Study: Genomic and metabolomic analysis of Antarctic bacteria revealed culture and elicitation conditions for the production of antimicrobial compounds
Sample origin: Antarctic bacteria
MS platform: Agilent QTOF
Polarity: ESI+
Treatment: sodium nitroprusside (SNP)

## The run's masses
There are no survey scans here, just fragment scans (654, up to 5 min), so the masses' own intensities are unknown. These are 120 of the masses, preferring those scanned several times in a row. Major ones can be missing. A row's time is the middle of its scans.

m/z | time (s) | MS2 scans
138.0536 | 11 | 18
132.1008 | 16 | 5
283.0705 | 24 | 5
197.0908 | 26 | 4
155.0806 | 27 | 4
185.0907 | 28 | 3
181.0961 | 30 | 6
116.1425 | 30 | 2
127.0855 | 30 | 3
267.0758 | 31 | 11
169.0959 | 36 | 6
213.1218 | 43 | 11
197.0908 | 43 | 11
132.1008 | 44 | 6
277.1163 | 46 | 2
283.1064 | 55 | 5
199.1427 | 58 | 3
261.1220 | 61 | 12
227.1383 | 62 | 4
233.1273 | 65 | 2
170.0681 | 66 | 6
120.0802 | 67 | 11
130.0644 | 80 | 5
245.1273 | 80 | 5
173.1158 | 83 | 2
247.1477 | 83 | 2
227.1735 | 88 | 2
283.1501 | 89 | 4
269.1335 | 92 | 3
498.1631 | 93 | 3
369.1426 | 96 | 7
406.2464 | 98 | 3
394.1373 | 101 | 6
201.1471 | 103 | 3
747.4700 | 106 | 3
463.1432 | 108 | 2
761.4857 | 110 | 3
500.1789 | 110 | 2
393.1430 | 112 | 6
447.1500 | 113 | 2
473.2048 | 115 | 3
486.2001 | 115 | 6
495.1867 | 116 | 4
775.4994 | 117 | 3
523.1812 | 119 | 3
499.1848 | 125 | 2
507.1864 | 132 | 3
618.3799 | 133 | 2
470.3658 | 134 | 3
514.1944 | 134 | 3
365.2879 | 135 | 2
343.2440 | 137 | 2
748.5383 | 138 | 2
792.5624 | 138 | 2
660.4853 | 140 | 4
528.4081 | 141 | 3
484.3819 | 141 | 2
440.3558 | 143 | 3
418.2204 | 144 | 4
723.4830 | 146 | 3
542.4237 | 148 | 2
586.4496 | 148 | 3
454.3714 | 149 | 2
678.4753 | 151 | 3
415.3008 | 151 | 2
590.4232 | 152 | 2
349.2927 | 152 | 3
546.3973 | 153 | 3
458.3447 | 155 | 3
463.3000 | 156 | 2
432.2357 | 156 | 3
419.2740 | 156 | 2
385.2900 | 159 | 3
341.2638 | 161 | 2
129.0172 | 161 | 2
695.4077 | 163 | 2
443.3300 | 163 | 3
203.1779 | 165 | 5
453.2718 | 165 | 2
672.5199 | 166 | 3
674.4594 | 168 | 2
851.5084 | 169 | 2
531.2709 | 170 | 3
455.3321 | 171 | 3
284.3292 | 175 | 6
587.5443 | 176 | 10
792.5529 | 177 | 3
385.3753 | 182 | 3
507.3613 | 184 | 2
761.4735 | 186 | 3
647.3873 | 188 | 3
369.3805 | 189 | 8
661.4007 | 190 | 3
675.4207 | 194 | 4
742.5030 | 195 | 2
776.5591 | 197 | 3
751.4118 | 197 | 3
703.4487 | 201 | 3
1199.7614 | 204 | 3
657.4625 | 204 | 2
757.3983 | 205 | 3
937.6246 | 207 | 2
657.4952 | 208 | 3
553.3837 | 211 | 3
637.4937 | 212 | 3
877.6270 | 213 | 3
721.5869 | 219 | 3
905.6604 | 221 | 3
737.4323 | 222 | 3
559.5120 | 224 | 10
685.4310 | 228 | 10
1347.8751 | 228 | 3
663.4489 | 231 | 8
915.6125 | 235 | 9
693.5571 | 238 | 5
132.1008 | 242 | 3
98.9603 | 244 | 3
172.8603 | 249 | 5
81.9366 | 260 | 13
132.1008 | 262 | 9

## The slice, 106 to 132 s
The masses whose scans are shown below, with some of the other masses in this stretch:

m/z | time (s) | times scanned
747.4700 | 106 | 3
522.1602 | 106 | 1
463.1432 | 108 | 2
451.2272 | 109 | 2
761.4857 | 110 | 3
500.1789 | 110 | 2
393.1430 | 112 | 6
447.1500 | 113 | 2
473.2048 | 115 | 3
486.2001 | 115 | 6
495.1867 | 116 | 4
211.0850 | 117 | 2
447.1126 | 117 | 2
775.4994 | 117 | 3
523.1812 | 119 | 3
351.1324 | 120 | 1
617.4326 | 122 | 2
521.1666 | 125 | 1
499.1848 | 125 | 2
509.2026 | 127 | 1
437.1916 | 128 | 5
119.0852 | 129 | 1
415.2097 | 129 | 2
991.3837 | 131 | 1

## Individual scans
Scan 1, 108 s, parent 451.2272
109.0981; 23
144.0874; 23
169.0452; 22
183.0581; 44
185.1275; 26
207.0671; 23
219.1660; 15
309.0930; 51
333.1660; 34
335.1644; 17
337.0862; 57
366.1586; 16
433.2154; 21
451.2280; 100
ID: Composition C22H36NaO8+; not identified further. Another ion of the same compound would help confirm this.

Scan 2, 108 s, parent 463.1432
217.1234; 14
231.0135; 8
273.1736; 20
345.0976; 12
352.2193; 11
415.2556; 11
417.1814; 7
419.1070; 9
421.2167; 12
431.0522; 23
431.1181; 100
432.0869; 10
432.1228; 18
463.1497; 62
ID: Tentative composition C23H24N2NaO7+. Another ion of the same compound would help confirm this. (p = 0.77).
Peak assignments:
217.1234: C14H17O2+
419.1070: C22H20NaO7+ (loss of CH4N2)
431.1181: C22H20N2NaO6+ (loss of CH4O)
463.1497: precursor

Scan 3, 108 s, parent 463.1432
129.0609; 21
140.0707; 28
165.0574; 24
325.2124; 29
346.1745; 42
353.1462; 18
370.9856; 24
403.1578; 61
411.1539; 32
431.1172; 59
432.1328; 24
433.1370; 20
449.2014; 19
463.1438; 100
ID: Tentative composition C23H24N2NaO7+. Another ion of the same compound would help confirm this. (p = 0.79).
Peak assignments:
140.0707: C7H10NO2+
431.1172: C22H20N2NaO6+ (loss of CH4O)
433.1370: C22H22N2NaO6+ (loss of CH2O)
463.1438: precursor

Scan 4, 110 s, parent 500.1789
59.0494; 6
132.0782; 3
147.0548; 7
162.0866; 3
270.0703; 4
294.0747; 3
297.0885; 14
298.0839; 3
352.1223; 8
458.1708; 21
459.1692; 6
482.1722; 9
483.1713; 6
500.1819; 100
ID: Tentative composition C28H26N3O6+. (p = 0.58).
Peak assignments:
59.0494: C3H7O+
147.0548: C8H7N2O+
162.0866: C5H12N3O3+
270.0703: C10H12N3O6+
294.0747: C17H12NO4+
458.1708: C26H24N3O5+ (loss of C2H2O)
482.1722: C28H24N3O5+ (loss of H2O)
500.1819: precursor
Chance of each structure for C28H25N3O6 [M+H]+:
COc1cc(C2c3cnccc3C(=O)N3CC(C(=O)c4ccccc4)N(C(C)=O)CC23)cc2c1OCO2, p=0.37
COc1cc(C2c3ncccc3C(=O)N3CC(C(=O)c4ccccc4)N(C(C)=O)CC23)cc2c1OCO2, p=0.05
COc1cc(C2c3cccnc3C(=O)N3CC(C(=O)c4ccccc4)N(C(C)=O)CC23)cc2c1OCO2, p=0.04
something else, p=0.54

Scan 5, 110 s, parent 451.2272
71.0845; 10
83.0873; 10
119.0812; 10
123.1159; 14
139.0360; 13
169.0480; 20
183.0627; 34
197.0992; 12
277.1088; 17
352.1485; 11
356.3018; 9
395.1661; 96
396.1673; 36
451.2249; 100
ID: C22H36NaO8+; most likely C22H36O8 as [M+Na]+. No structure assigned. Another ion of the same compound would help confirm this. (p = 0.85).
Peak assignments:
71.0845: C5H11+
123.1159: C9H15+
139.0360: C5H8NaO3+
183.0627: C7H12NaO4+
395.1661: C18H28NaO8+ (loss of C4H8)
451.2249: precursor

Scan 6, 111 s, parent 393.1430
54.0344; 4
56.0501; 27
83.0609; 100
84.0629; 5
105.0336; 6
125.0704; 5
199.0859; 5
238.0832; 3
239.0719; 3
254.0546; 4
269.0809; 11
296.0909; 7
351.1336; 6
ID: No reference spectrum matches. Ranked ion formulas (unconfirmed): C22H21N2O5+, score 0.50. Small ions: 83.0609 C4H7N2+, 56.0501 C3H6N+.

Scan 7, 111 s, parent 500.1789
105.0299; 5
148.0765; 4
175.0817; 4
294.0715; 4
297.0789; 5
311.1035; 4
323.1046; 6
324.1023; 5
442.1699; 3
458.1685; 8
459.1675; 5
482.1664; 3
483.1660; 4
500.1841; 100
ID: Tentative composition C28H26N3O6+. (p = 0.58).
Peak assignments:
105.0299: C2H5N2O3+
148.0765: C9H10NO+
294.0715: C12H12N3O6+
324.1023: C22H14NO2+
458.1685: C26H24N3O5+ (loss of C2H2O)
482.1664: C28H24N3O5+ (loss of H2O)
500.1841: precursor
Chance of each structure for C28H25N3O6 [M+H]+:
COc1cc(C2c3cnccc3C(=O)N3CC(C(=O)c4ccccc4)N(C(C)=O)CC23)cc2c1OCO2, p=0.20
COc1cc(C2c3ncccc3C(=O)N3CC(C(=O)c4ccccc4)N(C(C)=O)CC23)cc2c1OCO2, p=0.13
COc1cc(C2c3cccnc3C(=O)N3CC(C(=O)c4ccccc4)N(C(C)=O)CC23)cc2c1OCO2, p=0.05
something else, p=0.62

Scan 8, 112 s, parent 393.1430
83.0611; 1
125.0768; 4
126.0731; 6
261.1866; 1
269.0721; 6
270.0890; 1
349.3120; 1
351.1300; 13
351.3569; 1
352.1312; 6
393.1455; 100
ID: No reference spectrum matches. Formula: undetermined. Losses from the precursor: C2H2O to 351.1300. Small ions: 83.0611 C4H7N2+.

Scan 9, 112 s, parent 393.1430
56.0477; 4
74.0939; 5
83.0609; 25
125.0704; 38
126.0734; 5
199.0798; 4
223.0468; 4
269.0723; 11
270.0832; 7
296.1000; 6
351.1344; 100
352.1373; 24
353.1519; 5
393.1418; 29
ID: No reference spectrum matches. Formula: undetermined. Losses from the precursor: C2H2O to 351.1344. Small ions: 83.0609 C4H7N2+.

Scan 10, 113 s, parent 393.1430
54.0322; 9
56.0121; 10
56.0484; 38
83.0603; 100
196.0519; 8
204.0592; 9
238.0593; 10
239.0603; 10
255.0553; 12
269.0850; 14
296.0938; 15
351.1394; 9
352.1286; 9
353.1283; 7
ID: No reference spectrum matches. Ranked ion formulas (unconfirmed): C20H20F3N2O3+, score 0.18. Small ions: 83.0603 C4H7N2+, 56.0484 C3H6N+, 56.0121 C2H2NO+, 54.0322 C3H4N+.

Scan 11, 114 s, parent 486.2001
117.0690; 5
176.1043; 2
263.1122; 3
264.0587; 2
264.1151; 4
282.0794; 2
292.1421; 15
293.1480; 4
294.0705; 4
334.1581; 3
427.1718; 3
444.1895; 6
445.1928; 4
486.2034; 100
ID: Tentative composition C28H28N3O5+. (p = 0.75).
Peak assignments:
117.0690: C9H9+
264.0587: C11H10N3O5+
292.1421: C18H18N3O+
334.1581: C25H20N+
444.1895: C26H26N3O4+ (loss of C2H2O)
486.2034: precursor
Chance of each structure for C28H27N3O5 [M+H]+:
COc1cc(C2c3cccnc3C(=O)N3CC(Cc4ccccc4)N(C(C)=O)CC23)cc2c1OCO2, p=0.19
COc1cc(C2c3cnccc3C(=O)N3CC(Cc4ccccc4)N(C(C)=O)CC23)cc2c1OCO2, p=0.09
COc1cc(C2c3ncccc3C(=O)N3CC(Cc4ccccc4)N(C(C)=O)CC23)cc2c1OCO2, p=0.07
COc1cc(C2c3ccncc3C(=O)N3CC(Cc4ccccc4)N(C(C)=O)CC23)cc2c1OCO2, p=0.03
something else, p=0.62

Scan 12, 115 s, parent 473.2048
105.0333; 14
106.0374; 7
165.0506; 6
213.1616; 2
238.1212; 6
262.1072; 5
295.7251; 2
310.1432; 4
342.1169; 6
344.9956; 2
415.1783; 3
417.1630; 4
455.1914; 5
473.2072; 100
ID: Tentative composition C28H29N2O5+. (p = 0.64).
Peak assignments:
105.0333: C7H5O+
165.0506: C4H9N2O5+
213.1616: C16H21+
238.1212: C16H16NO+
262.1072: C14H16NO4+
310.1432: C19H20NO3+
455.1914: C28H27N2O4+ (loss of H2O)
473.2072: precursor
Chance of each structure for C28H28N2O5 [M+H]+:
Chrysosporazine E, CC(=O)N1CC(Cc2cc(O)c3c(c2)OCO3)N(C(=O)c2ccccc2)CC1Cc1ccccc1, p=0.18
something else, p=0.82

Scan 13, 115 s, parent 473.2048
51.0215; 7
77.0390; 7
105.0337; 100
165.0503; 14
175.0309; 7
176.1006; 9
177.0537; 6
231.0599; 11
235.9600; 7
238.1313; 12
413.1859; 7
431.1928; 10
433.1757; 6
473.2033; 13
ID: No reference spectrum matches. Formula: undetermined. Losses from the precursor: C2H2O to 431.1928. Small ions: 77.0390 C6H5+.

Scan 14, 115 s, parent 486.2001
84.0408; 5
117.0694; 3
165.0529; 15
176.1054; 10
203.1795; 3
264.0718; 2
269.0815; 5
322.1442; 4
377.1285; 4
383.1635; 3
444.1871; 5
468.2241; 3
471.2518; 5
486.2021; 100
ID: Tentative composition C28H28N3O5+. This scan alone may not settle the call. (p = 0.74).
Peak assignments:
117.0694: C9H9+
176.1054: C11H14NO+
269.0815: C16H13O4+
322.1442: C20H20NO3+
377.1285: C25H17N2O2+
383.1635: C26H23O3+
444.1871: C26H26N3O4+ (loss of C2H2O)
486.2021: precursor
Chance of each structure for C28H27N3O5 [M+H]+:
COc1cc(C2c3cccnc3C(=O)N3CC(Cc4ccccc4)N(C(C)=O)CC23)cc2c1OCO2, p=0.12
COc1cc(C2c3cnccc3C(=O)N3CC(Cc4ccccc4)N(C(C)=O)CC23)cc2c1OCO2, p=0.05
COc1cc(C2c3ncccc3C(=O)N3CC(Cc4ccccc4)N(C(C)=O)CC23)cc2c1OCO2, p=0.05
something else, p=0.78

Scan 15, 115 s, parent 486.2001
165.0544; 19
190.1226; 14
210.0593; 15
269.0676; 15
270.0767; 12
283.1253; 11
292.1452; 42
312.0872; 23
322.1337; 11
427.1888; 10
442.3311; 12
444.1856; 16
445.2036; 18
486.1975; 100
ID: Tentative composition C28H28N3O5+. This scan alone may not settle the call. (p = 0.74).
Peak assignments:
165.0544: C9H9O3+
190.1226: C12H16NO+
270.0767: C15H12NO4+
283.1253: C13H19N2O5+
292.1452: C18H18N3O+
312.0872: C17H14NO5+
322.1337: C22H16N3+
486.1975: precursor
Chance of each structure for C28H27N3O5 [M+H]+:
COc1cc(C2c3cccnc3C(=O)N3CC(Cc4ccccc4)N(C(C)=O)CC23)cc2c1OCO2, p=0.12
COc1cc(C2c3cnccc3C(=O)N3CC(Cc4ccccc4)N(C(C)=O)CC23)cc2c1OCO2, p=0.05
COc1cc(C2c3ncccc3C(=O)N3CC(Cc4ccccc4)N(C(C)=O)CC23)cc2c1OCO2, p=0.05
something else, p=0.78

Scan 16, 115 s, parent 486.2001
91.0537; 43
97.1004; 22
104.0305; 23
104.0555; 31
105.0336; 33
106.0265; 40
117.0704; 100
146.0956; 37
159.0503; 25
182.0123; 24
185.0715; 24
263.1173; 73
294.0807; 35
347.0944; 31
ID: Tentative composition C28H28N3O5+. This scan alone may not settle the call. (p = 0.74).
Peak assignments:
91.0537: C7H7+
97.1004: C7H13+
105.0336: C7H5O+
117.0704: C9H9+
146.0956: C10H12N+
185.0715: C11H9N2O+
263.1173: C17H15N2O+
Chance of each structure for C28H27N3O5 [M+H]+:
COc1cc(C2c3cccnc3C(=O)N3CC(Cc4ccccc4)N(C(C)=O)CC23)cc2c1OCO2, p=0.12
COc1cc(C2c3cnccc3C(=O)N3CC(Cc4ccccc4)N(C(C)=O)CC23)cc2c1OCO2, p=0.05
COc1cc(C2c3ncccc3C(=O)N3CC(Cc4ccccc4)N(C(C)=O)CC23)cc2c1OCO2, p=0.05
something else, p=0.78

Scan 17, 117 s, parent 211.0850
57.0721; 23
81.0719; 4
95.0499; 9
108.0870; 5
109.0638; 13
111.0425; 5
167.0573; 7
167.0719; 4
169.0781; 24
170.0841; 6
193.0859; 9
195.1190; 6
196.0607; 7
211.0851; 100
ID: Tentative composition C13H11N2O+. This scan alone may not settle the call.

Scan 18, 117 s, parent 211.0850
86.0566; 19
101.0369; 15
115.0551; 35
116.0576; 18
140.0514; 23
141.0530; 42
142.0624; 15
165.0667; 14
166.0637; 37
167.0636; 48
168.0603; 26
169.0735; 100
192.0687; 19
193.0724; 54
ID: Tentative composition C13H11N2O+. Much of the strong signal is not assigned to this ion.

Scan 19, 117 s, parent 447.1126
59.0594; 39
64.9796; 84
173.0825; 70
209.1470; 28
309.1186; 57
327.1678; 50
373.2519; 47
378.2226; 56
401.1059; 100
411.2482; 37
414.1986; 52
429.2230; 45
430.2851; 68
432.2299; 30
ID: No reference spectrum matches. Ranked ion formulas (unconfirmed): C22H24ClN2O4S+, score 0.12. Losses from the precursor: CH2O2 to 401.1059. Small ions: 59.0594 C2H7N2+.

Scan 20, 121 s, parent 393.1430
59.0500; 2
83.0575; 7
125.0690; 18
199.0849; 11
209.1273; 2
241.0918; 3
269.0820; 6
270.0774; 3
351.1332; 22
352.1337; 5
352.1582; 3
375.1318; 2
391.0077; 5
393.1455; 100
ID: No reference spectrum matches. Ranked ion formulas (unconfirmed): C17H26N2NaO5S+, score 0.14. Losses from the precursor: H2O to 375.1318, C2H2O to 351.1332. Small ions: 59.0500 C3H7O+.

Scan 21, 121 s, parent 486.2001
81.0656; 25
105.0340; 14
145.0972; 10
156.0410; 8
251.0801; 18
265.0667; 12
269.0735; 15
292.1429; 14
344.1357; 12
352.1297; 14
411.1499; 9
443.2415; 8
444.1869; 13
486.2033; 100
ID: Tentative composition C28H28N3O5+. This scan alone may not settle the call. (p = 0.74).
Peak assignments:
105.0340: C7H5O+
145.0972: C6H13N2O2+
251.0801: C15H11N2O2+
292.1429: C18H18N3O+
444.1869: C26H26N3O4+ (loss of C2H2O)
486.2033: precursor
Chance of each structure for C28H27N3O5 [M+H]+:
COc1cc(C2c3cccnc3C(=O)N3CC(Cc4ccccc4)N(C(C)=O)CC23)cc2c1OCO2, p=0.12
COc1cc(C2c3cnccc3C(=O)N3CC(Cc4ccccc4)N(C(C)=O)CC23)cc2c1OCO2, p=0.05
COc1cc(C2c3ncccc3C(=O)N3CC(Cc4ccccc4)N(C(C)=O)CC23)cc2c1OCO2, p=0.05
something else, p=0.78

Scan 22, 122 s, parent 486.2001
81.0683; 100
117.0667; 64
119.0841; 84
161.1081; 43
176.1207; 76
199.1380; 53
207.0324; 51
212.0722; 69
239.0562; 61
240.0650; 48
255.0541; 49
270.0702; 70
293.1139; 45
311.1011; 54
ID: Tentative composition C28H28N3O5+. This scan alone may not settle the call. (p = 0.74).
Peak assignments:
81.0683: C6H9+
117.0667: C4H9N2O2+
119.0841: C9H11+
161.1081: C10H13N2+
240.0650: C14H10NO3+
311.1011: C17H15N2O4+
Chance of each structure for C28H27N3O5 [M+H]+:
COc1cc(C2c3cccnc3C(=O)N3CC(Cc4ccccc4)N(C(C)=O)CC23)cc2c1OCO2, p=0.12
COc1cc(C2c3cnccc3C(=O)N3CC(Cc4ccccc4)N(C(C)=O)CC23)cc2c1OCO2, p=0.05
COc1cc(C2c3ncccc3C(=O)N3CC(Cc4ccccc4)N(C(C)=O)CC23)cc2c1OCO2, p=0.05
something else, p=0.78

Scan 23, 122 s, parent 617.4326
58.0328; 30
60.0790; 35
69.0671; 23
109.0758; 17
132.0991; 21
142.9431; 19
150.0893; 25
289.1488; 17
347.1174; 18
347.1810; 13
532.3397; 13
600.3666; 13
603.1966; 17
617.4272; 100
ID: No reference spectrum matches. Formula: undetermined. Small ions: 109.0758 C6H9N2+, 60.0790 C3H10N+.

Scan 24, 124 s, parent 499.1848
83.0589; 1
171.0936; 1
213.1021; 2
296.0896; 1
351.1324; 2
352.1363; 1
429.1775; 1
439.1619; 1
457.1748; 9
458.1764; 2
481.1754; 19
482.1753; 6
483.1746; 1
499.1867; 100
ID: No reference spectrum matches. Formula: undetermined. Losses from the precursor: H2O to 481.1754, C2H2O to 457.1748.

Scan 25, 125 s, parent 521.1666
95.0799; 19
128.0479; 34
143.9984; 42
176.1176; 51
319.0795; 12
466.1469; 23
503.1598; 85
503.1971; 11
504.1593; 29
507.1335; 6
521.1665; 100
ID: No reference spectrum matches. Ranked ion formulas (unconfirmed): C24H30N2O9P+, score 0.27. Losses from the precursor: H2O to 503.1598.

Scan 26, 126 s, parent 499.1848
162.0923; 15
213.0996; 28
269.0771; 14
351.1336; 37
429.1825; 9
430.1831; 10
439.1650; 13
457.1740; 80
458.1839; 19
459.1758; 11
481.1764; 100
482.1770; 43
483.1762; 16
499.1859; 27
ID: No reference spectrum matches. Ranked ion formulas (unconfirmed): C21H31N4O8S+, score 0.11. Losses from the precursor: H2O to 481.1764, C2H2O to 457.1740, C2H4O2 to 439.1650.

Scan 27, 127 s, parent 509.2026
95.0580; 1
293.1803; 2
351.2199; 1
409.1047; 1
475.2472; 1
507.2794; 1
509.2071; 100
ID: Tentative composition C22H40KNaO7P+. Another ion of the same compound would help confirm this.

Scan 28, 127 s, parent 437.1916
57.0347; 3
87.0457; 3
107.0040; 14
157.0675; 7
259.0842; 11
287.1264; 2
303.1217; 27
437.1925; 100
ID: Tentative composition C24H30NaO6+. Another ion of the same compound would help confirm this.

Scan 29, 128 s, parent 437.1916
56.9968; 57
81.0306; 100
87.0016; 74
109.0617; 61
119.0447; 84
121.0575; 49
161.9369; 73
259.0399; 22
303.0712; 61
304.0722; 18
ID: Tentative composition C24H30NaO6+. Another ion of the same compound would help confirm this.

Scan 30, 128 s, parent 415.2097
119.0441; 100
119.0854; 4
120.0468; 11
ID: Tentative composition C24H31O6+. This scan alone may not settle the call. Much of the strong signal is not assigned to this ion.

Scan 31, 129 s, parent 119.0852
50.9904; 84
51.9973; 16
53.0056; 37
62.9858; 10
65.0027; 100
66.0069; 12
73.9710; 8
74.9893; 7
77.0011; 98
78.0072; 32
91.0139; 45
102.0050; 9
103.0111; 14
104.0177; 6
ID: Tentative composition C9H11+. This scan alone may not settle the call. Much of the strong signal is not assigned to this ion.

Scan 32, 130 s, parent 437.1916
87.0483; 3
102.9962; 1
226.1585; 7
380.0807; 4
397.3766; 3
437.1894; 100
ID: Tentative composition C24H30NaO6+. Another ion of the same compound would help confirm this.

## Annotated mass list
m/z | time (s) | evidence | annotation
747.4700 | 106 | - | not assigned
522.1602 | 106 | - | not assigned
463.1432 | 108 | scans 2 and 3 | tentatively C23H24N2NaO7+
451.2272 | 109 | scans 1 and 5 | probably C22H36O8 [M+Na]+
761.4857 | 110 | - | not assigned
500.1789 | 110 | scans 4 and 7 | tentatively C28H26N3O6+
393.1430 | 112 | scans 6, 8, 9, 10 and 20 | not assigned
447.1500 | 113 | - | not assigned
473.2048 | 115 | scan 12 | tentatively C28H29N2O5+
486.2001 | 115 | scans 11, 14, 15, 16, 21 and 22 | tentatively C28H28N3O5+
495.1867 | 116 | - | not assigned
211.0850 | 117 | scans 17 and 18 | tentatively C13H11N2O+
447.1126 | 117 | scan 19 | not assigned
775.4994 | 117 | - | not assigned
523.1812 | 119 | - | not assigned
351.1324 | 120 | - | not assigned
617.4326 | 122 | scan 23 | not assigned
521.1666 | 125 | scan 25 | not assigned
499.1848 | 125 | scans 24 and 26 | not assigned
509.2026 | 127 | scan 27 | tentatively C22H40KNaO7P+
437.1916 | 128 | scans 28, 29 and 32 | tentatively C24H30NaO6+
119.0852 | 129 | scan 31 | tentatively C9H11+ (the spectrum may be mixed)
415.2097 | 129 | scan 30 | tentatively C24H31O6+ (the spectrum may be mixed)
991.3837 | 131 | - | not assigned